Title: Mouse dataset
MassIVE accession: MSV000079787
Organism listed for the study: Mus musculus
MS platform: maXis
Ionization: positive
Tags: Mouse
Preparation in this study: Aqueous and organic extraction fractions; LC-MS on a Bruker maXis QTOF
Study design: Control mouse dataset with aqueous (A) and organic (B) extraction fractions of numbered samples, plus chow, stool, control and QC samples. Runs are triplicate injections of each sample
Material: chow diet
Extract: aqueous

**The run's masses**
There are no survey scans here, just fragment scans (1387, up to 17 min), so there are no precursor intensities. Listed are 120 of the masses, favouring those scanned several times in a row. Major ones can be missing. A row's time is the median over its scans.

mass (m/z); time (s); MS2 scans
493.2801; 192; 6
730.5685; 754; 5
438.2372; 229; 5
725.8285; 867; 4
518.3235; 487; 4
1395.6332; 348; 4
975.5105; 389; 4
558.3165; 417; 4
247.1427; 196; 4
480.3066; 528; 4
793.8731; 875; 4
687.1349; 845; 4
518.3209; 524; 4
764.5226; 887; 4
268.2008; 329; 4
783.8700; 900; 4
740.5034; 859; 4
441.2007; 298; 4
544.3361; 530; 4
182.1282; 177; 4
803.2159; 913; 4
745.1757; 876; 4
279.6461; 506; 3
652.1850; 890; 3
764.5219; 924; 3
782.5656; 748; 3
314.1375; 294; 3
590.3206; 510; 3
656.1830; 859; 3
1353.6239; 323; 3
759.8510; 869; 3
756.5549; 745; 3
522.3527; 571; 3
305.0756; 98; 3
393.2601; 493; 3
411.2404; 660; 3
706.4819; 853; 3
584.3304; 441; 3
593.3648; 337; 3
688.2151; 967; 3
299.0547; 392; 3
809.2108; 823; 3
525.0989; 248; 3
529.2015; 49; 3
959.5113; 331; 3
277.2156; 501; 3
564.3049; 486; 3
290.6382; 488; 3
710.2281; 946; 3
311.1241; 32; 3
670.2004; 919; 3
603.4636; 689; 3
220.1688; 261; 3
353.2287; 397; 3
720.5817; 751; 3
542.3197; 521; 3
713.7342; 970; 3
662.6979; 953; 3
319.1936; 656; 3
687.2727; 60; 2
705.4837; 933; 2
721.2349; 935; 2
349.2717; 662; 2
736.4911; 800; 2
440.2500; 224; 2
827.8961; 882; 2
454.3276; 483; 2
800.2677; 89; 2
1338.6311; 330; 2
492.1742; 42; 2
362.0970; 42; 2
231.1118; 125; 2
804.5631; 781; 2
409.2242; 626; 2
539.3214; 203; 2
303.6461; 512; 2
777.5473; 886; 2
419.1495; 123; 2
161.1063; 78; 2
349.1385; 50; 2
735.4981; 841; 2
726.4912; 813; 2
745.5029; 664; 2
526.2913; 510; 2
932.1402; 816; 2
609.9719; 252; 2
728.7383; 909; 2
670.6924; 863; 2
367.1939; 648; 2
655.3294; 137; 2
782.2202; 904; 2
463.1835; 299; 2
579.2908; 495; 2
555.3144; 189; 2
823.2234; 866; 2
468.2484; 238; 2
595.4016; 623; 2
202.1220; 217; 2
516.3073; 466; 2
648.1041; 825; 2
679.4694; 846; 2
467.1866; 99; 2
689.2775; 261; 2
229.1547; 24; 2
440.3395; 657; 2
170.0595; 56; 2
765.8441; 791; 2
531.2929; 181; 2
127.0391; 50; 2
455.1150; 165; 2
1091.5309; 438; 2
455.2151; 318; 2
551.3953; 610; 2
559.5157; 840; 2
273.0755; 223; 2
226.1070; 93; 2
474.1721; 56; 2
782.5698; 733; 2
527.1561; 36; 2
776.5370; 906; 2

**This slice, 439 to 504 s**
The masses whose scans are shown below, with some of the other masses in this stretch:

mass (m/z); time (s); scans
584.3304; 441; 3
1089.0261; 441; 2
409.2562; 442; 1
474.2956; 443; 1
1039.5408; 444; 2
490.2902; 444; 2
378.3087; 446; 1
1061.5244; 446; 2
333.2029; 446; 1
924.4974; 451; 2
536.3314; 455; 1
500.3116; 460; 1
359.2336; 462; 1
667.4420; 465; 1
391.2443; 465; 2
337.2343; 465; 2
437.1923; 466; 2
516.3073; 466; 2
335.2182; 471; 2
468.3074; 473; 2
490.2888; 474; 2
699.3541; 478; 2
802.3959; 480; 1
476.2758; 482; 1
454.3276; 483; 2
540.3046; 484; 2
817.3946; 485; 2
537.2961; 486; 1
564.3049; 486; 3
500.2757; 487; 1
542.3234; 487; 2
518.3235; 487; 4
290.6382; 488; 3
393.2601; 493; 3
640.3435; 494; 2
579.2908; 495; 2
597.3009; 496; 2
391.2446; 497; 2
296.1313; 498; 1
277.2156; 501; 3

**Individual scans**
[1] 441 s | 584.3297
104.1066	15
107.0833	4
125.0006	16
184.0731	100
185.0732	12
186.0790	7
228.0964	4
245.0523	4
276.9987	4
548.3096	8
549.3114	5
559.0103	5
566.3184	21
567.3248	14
A weak lead: PC 22:5, C30H50NO8P, [M+H]+. This scan alone may not settle the call.
Assigned peaks: 104.1066: C5H14NO+; 184.0731: C5H15NO4P+; 548.3096: C30H47NO6P+ (loss of 2 H2O)

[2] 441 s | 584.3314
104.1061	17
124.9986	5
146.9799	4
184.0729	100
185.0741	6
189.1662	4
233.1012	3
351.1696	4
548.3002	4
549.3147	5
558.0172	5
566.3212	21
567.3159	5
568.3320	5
Likely the lipid PC 22:5 (C30H50NO8P, [M+H]+).
Assigned peaks: 104.1061: C5H14NO+; 124.9986: C2H6O4P+; 184.0729: C5H15NO4P+; 566.3212: C30H49NO7P+ (loss of H2O)

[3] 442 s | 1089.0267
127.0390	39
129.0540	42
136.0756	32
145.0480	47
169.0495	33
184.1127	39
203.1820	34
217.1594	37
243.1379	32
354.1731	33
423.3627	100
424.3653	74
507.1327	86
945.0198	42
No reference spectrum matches. No confident formula. Small ions: 136.0756 C8H10NO+, 127.0390 C6H7O3+.

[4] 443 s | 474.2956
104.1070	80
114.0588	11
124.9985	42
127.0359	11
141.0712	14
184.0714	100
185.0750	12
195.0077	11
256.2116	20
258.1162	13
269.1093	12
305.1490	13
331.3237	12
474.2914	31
Best ion formula, uncertain: C24H45NO6P+.

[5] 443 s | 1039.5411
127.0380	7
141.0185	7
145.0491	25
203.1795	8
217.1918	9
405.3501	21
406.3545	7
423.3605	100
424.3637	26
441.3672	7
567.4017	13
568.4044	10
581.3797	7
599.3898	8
Likely 3-Rha(1-2)Ara(1-2)GluA-22-DDMP Soyasaponenol B (NMR), CC1=C(O)C(=O)CC(OC2CC(C)(C)CC3C4=CCC5C6(C)CCC(OC7OC(C(=O)O)C(O)C(O)C7OC7OCC(O)C(O)C7OC7OC(C)C(O)C(O)C7O)C(C)(CO)C6CCC5(C)C4(C)CCC23C)O1 or a close isomer (C53H82O20, [M+H]+). Class: Organooxygen compounds.
Assigned peaks: 127.0380: C6H7O3+; 141.0185: C6H5O4+; 145.0491: C6H9O4+; 203.1795: C15H23+; 405.3501: C30H45+; 423.3605: C30H47O+; 581.3797: C36H53O6+; 599.3898: C36H55O7+

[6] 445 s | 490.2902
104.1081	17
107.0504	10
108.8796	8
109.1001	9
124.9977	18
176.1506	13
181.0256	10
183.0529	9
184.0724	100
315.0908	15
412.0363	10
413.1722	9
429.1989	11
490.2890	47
Lipid: LPC 16:3 (C24H44NO7P, [M+H]+).
Assigned peaks: 109.1001: C8H13+; 181.0256: C5H10O5P+; 184.0724: C5H15NO4P+; 490.2890: precursor

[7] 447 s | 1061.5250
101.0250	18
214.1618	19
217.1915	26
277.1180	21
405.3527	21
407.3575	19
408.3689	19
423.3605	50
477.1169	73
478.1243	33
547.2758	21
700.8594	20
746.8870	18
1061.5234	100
Appears at about the same time as scan 5, and together they fit one molecule, C53H82O20, as [M+H]+ there and [M+Na]+ here. That would make the ion C53H82NaO20+.

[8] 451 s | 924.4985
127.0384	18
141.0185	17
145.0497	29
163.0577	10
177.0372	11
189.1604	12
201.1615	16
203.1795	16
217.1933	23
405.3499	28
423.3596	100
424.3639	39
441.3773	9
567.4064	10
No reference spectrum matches. No confident formula. Small ions: 141.0185 C6H5O4+.

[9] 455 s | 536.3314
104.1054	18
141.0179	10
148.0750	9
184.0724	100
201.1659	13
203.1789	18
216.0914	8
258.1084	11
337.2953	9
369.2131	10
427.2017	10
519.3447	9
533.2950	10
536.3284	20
Best ion formula, uncertain: C26H51NO8P+. This scan alone may not settle the call.
Assigned peaks: 141.0179: C6H5O4+; 148.0750: C9H10NO+; 184.0724: C5H15NO4P+; 203.1789: C15H23+; 258.1084: C8H21NO6P+; 536.3284: precursor

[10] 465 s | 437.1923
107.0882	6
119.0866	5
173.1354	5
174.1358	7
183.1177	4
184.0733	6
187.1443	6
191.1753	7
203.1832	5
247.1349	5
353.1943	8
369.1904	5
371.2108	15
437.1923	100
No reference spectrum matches. No confident formula.

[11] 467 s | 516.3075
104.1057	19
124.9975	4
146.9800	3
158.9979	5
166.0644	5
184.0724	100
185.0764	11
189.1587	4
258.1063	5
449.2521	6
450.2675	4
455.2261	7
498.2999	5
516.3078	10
Likely the lipid LPC 18:4 or its isomer PC O-18:4 (C26H46NO7P, [M+H]+).
Assigned peaks: 166.0644: C12H8N+; 184.0724: C5H15NO4P+; 516.3078: precursor

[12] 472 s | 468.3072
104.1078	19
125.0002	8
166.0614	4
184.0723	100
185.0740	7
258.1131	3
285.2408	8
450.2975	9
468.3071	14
Fragments are those of a lysophosphatidylcholine. Mass fits LPC 14:0, C22H46NO7P, as [M+H]+.
Assigned peaks: 125.0002: C2H6O4P+; 166.0614: C5H13NO3P+; 184.0723: C5H15NO4P+; 285.2408: C17H33O3+ (loss of C5H14NO4P); 450.2975: C22H45NO6P+ (loss of H2O); 468.3071: precursor

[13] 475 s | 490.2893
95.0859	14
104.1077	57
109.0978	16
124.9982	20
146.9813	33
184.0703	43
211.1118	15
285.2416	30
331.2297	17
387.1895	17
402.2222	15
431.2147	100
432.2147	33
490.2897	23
Comes out with scan 12, and together they fit one molecule, C22H46NO7P, as [M+H]+ there and [M+Na]+ here. A weak lead: LPC 14:0, C22H46NO7P, [M+Na]+.
Assigned peaks: 95.0859: C7H11+; 104.1077: C5H14NO+; 146.9813: C2H5NaO4P+; 211.1118: C15H15O+; 285.2416: C17H33O3+; 387.1895: C17H33NaO6P+ (loss of C5H13NO); 431.2147: C19H37NaO7P+ (loss of C3H9N); 490.2897: precursor

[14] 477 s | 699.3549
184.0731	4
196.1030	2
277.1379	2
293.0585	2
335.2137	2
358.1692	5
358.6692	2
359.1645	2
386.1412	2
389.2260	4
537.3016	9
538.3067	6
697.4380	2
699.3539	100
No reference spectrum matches. No confident formula. Mass differences fit C6H10O5 to 537.3016.

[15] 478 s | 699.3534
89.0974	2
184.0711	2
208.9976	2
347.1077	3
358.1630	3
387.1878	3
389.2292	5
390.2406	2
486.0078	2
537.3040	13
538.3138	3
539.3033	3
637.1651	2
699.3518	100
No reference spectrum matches. No confident formula. Mass differences fit C6H10O5 to 537.3040.

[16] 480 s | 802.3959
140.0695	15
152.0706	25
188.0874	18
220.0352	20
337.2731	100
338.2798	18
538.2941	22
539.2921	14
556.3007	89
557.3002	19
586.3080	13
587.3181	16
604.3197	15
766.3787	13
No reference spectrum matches. No confident formula. Small ions: 152.0706 C8H10NO2+.

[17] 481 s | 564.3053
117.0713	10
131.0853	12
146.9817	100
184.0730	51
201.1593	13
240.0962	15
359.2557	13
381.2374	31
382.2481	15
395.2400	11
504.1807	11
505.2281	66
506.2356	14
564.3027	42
A weak lead: LPC 20:5, C28H48NO7P, [M+Na]+.
Assigned peaks: 131.0853: C10H11+; 146.9817: C2H5NaO4P+; 564.3027: precursor

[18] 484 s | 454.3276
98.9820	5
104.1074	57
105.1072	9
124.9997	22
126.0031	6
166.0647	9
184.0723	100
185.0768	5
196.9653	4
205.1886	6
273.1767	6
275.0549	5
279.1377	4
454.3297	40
Likely the lipid LPC O-14:0 (C22H48NO6P, [M+H]+).
Assigned peaks: 104.1074: C5H14NO+; 124.9997: C2H6O4P+; 184.0723: C5H15NO4P+; 454.3297: precursor

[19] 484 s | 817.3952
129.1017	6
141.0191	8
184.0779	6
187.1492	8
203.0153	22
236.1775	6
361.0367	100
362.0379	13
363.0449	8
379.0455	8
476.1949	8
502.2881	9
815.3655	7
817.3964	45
Likely Betavulgaroside IV, CC1(C)CCC2(C(=O)O)CCC3(C)C(=CCC4C5(C)CCC(OC6OC(C(=O)O)C(O)C(OC(OCC(=O)O)C(O)C(=O)O)C6O)C(C)(C)C5CCC43C)C2C1 or a close isomer (C41H62O15, [M+Na]+). Class: Prenol lipids.
Assigned peaks: 203.0153: C5H8NaO7+; 361.0367: C11H14NaO12+; 817.3964: precursor

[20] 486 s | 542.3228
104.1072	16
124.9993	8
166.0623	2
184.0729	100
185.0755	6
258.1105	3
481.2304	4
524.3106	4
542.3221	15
Appears at about the same time as scan 17, and together they fit one molecule, C28H48NO7P, as [M+Na]+ there and [M+H]+ here. lysophosphatidylcholine; LPC 20:5; C28H48NO7P; [M+H]+.
Assigned peaks: 104.1072: C5H14NO+; 124.9993: C2H6O4P+; 184.0729: C5H15NO4P+; 524.3106: C28H47NO6P+ (loss of H2O); 542.3221: precursor

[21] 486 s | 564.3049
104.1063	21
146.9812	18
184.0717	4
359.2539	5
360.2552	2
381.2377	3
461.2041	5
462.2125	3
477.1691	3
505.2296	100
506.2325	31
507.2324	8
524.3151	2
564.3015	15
Appears at about the same time as scan 20, and together they fit one molecule, C28H48NO7P, as [M+H]+ there and [M+Na]+ here. Likely the lipid LPC 20:5 (C28H48NO7P, [M+Na]+).
Assigned peaks: 104.1063: C5H14NO+; 146.9812: C2H5NaO4P+; 359.2539: C21H36NaO3+; 461.2041: C23H35NaO6P+ (loss of C5H13NO); 505.2296: C25H39NaO7P+ (loss of C3H9N); 564.3015: precursor

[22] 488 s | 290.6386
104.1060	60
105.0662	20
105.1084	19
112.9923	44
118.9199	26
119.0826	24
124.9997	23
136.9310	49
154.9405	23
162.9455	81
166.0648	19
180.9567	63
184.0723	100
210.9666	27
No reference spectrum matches. No confident formula.

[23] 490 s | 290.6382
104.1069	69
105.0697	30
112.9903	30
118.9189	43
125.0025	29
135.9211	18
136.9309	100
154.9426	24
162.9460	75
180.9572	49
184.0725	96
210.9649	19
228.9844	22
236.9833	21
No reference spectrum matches. No confident formula.

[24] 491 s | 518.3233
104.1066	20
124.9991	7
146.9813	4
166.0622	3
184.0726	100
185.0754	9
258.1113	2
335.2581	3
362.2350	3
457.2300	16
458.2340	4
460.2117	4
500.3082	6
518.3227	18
A weak lead: LPC 18:3, C26H48NO7P, [M+H]+. This scan alone may not settle the call.
Assigned peaks: 104.1066: C5H14NO+; 124.9991: C2H6O4P+; 184.0726: C5H15NO4P+; 518.3227: precursor

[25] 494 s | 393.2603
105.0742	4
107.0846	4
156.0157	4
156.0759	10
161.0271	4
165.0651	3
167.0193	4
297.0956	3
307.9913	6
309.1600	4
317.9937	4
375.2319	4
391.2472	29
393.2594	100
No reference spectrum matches. No confident formula. Small ions: 156.0759 C6H10N3O2+, 107.0846 C8H11+.

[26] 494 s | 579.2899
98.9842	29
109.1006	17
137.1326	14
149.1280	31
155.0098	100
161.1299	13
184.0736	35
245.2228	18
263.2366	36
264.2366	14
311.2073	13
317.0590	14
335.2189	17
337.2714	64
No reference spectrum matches. No confident formula. Small ions: 149.1280 C6H17N2O2+, 137.1326 C10H17+, 109.1006 C8H13+.

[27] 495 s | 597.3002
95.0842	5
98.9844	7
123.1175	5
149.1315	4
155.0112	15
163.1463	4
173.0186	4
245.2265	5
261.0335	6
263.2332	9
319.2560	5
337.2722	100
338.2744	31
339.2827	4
A weak lead: LPI 18:2, C27H49O12P, [M+H]+.
Assigned peaks: 98.9844: H4O4P+; 245.2265: C18H29+; 337.2722: C21H37O3+

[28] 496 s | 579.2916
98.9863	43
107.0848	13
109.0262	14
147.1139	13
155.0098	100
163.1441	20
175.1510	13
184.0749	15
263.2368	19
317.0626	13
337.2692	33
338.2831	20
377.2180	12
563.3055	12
Appears at about the same time as scan 27, and together they fit one molecule, C27H49O12P, as [M+H]+ there and [M+H-H2O]+ here. The ion is then C27H48O11P+.

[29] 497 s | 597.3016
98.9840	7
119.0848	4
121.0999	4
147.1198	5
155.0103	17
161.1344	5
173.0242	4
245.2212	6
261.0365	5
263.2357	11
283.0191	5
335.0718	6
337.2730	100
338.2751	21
A weak lead: LPI 18:2, C27H49O12P, [M+H]+.
Assigned peaks: 98.9840: H4O4P+; 155.0103: C3H8O5P+; 261.0365: C6H14O9P+; 263.2357: C18H31O+; 283.0191: C8H12O9P+; 335.0718: C9H20O11P+; 337.2730: C21H37O3+

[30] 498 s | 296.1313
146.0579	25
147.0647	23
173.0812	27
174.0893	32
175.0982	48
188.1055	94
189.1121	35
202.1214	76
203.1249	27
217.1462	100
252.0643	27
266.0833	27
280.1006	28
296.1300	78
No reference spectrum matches. Tentative formulas, best first: C15H22NO3S+, score 0.15.

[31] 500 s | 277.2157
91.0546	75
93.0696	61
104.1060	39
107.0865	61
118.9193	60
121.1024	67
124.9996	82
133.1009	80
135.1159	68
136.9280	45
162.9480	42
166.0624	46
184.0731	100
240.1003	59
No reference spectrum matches. No confident formula. Small ions: 135.1159 C10H15+, 133.1009 C10H13+, 93.0696 C7H9+, 91.0546 C7H7+.

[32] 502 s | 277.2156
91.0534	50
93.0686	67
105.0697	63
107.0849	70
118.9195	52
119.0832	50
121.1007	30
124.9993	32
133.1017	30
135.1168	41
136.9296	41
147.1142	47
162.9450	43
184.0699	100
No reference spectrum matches. No confident formula. Small ions: 135.1168 C10H15+, 133.1017 C10H13+, 121.1007 C9H13+, 107.0849 C8H11+, 105.0697 C8H9+, 91.0534 C7H7+.

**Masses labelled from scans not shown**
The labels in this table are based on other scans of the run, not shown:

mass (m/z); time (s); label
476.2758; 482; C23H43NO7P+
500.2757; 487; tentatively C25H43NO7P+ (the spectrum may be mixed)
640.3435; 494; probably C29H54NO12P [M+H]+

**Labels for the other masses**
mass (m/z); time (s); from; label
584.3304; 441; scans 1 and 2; likely PC 22:5, C30H50NO8P [M+H]+
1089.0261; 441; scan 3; unlabelled
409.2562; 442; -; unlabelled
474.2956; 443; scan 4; tentatively C24H45NO6P+
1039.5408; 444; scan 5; likely 3-Rha(1-2)Ara(1-2)GluA-22-DDMP Soyasaponenol B (NMR) or an isomer, C53H82O20 [M+H]+
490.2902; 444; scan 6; LPC 16:3, C24H44NO7P [M+H]+
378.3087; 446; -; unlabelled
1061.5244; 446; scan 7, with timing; probably [M+Na]+ of the molecule that gives 1039.5408 (C53H82O20)
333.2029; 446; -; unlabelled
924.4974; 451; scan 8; unlabelled
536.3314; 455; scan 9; tentatively C26H51NO8P+
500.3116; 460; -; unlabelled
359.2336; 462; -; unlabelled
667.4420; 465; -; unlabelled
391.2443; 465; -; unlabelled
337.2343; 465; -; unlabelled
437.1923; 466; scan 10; unlabelled
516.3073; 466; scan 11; likely LPC 18:4 or its isomer PC O-18:4, C26H46NO7P [M+H]+
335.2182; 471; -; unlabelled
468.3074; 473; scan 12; LPC 14:0, C22H46NO7P [M+H]+
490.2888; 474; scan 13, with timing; probably [M+Na]+ of the molecule that gives 468.3074 (LPC 14:0)
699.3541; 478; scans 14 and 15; unlabelled
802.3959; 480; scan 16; unlabelled
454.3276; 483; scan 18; likely LPC O-14:0, C22H48NO6P [M+H]+
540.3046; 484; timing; probably [M+Na]+ of the molecule that gives 518.3235 (tentatively LPC 18:3)
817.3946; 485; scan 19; likely Betavulgaroside IV or an isomer, C41H62O15 [M+Na]+
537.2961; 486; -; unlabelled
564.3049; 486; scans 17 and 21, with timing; probably [M+Na]+ of the molecule that gives 542.3234 (LPC 20:5)
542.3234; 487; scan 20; LPC 20:5, C28H48NO7P [M+H]+
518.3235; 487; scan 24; tentatively LPC 18:3, C26H48NO7P [M+H]+
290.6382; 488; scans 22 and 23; unlabelled
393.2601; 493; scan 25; unlabelled
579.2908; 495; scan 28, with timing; probably [M+H-H2O]+ of the molecule that gives 597.3009 (tentatively LPI 18:2)
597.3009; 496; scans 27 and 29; tentatively LPI 18:2, C27H49O12P [M+H]+
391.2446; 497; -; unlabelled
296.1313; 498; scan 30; unlabelled
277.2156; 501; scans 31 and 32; unlabelled

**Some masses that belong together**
- At 444 s, 2 masses probably come from one molecule, likely 3-Rha(1-2)Ara(1-2)GluA-22-DDMP Soyasaponenol B (NMR) or an isomer (C53H82O20): 1039.5408 [M+H]+ and 1061.5244 [M+Na]+.
- At 473 s, 2 masses probably come from one molecule, LPC 14:0 (C22H46NO7P): 468.3074 [M+H]+ and 490.2888 [M+Na]+.
- At 487 s, 2 masses probably come from one molecule, LPC 20:5 (C28H48NO7P): 542.3234 [M+H]+ and 564.3049 [M+Na]+.
- At 487 s, 2 masses probably come from one molecule, tentatively LPC 18:3 (C26H48NO7P): 518.3235 [M+H]+ and 540.3046 [M+Na]+.
- At 496 s, 2 masses probably come from one molecule, tentatively LPI 18:2 (C27H49O12P): 597.3009 [M+H]+ and 579.2908 [M+H-H2O]+.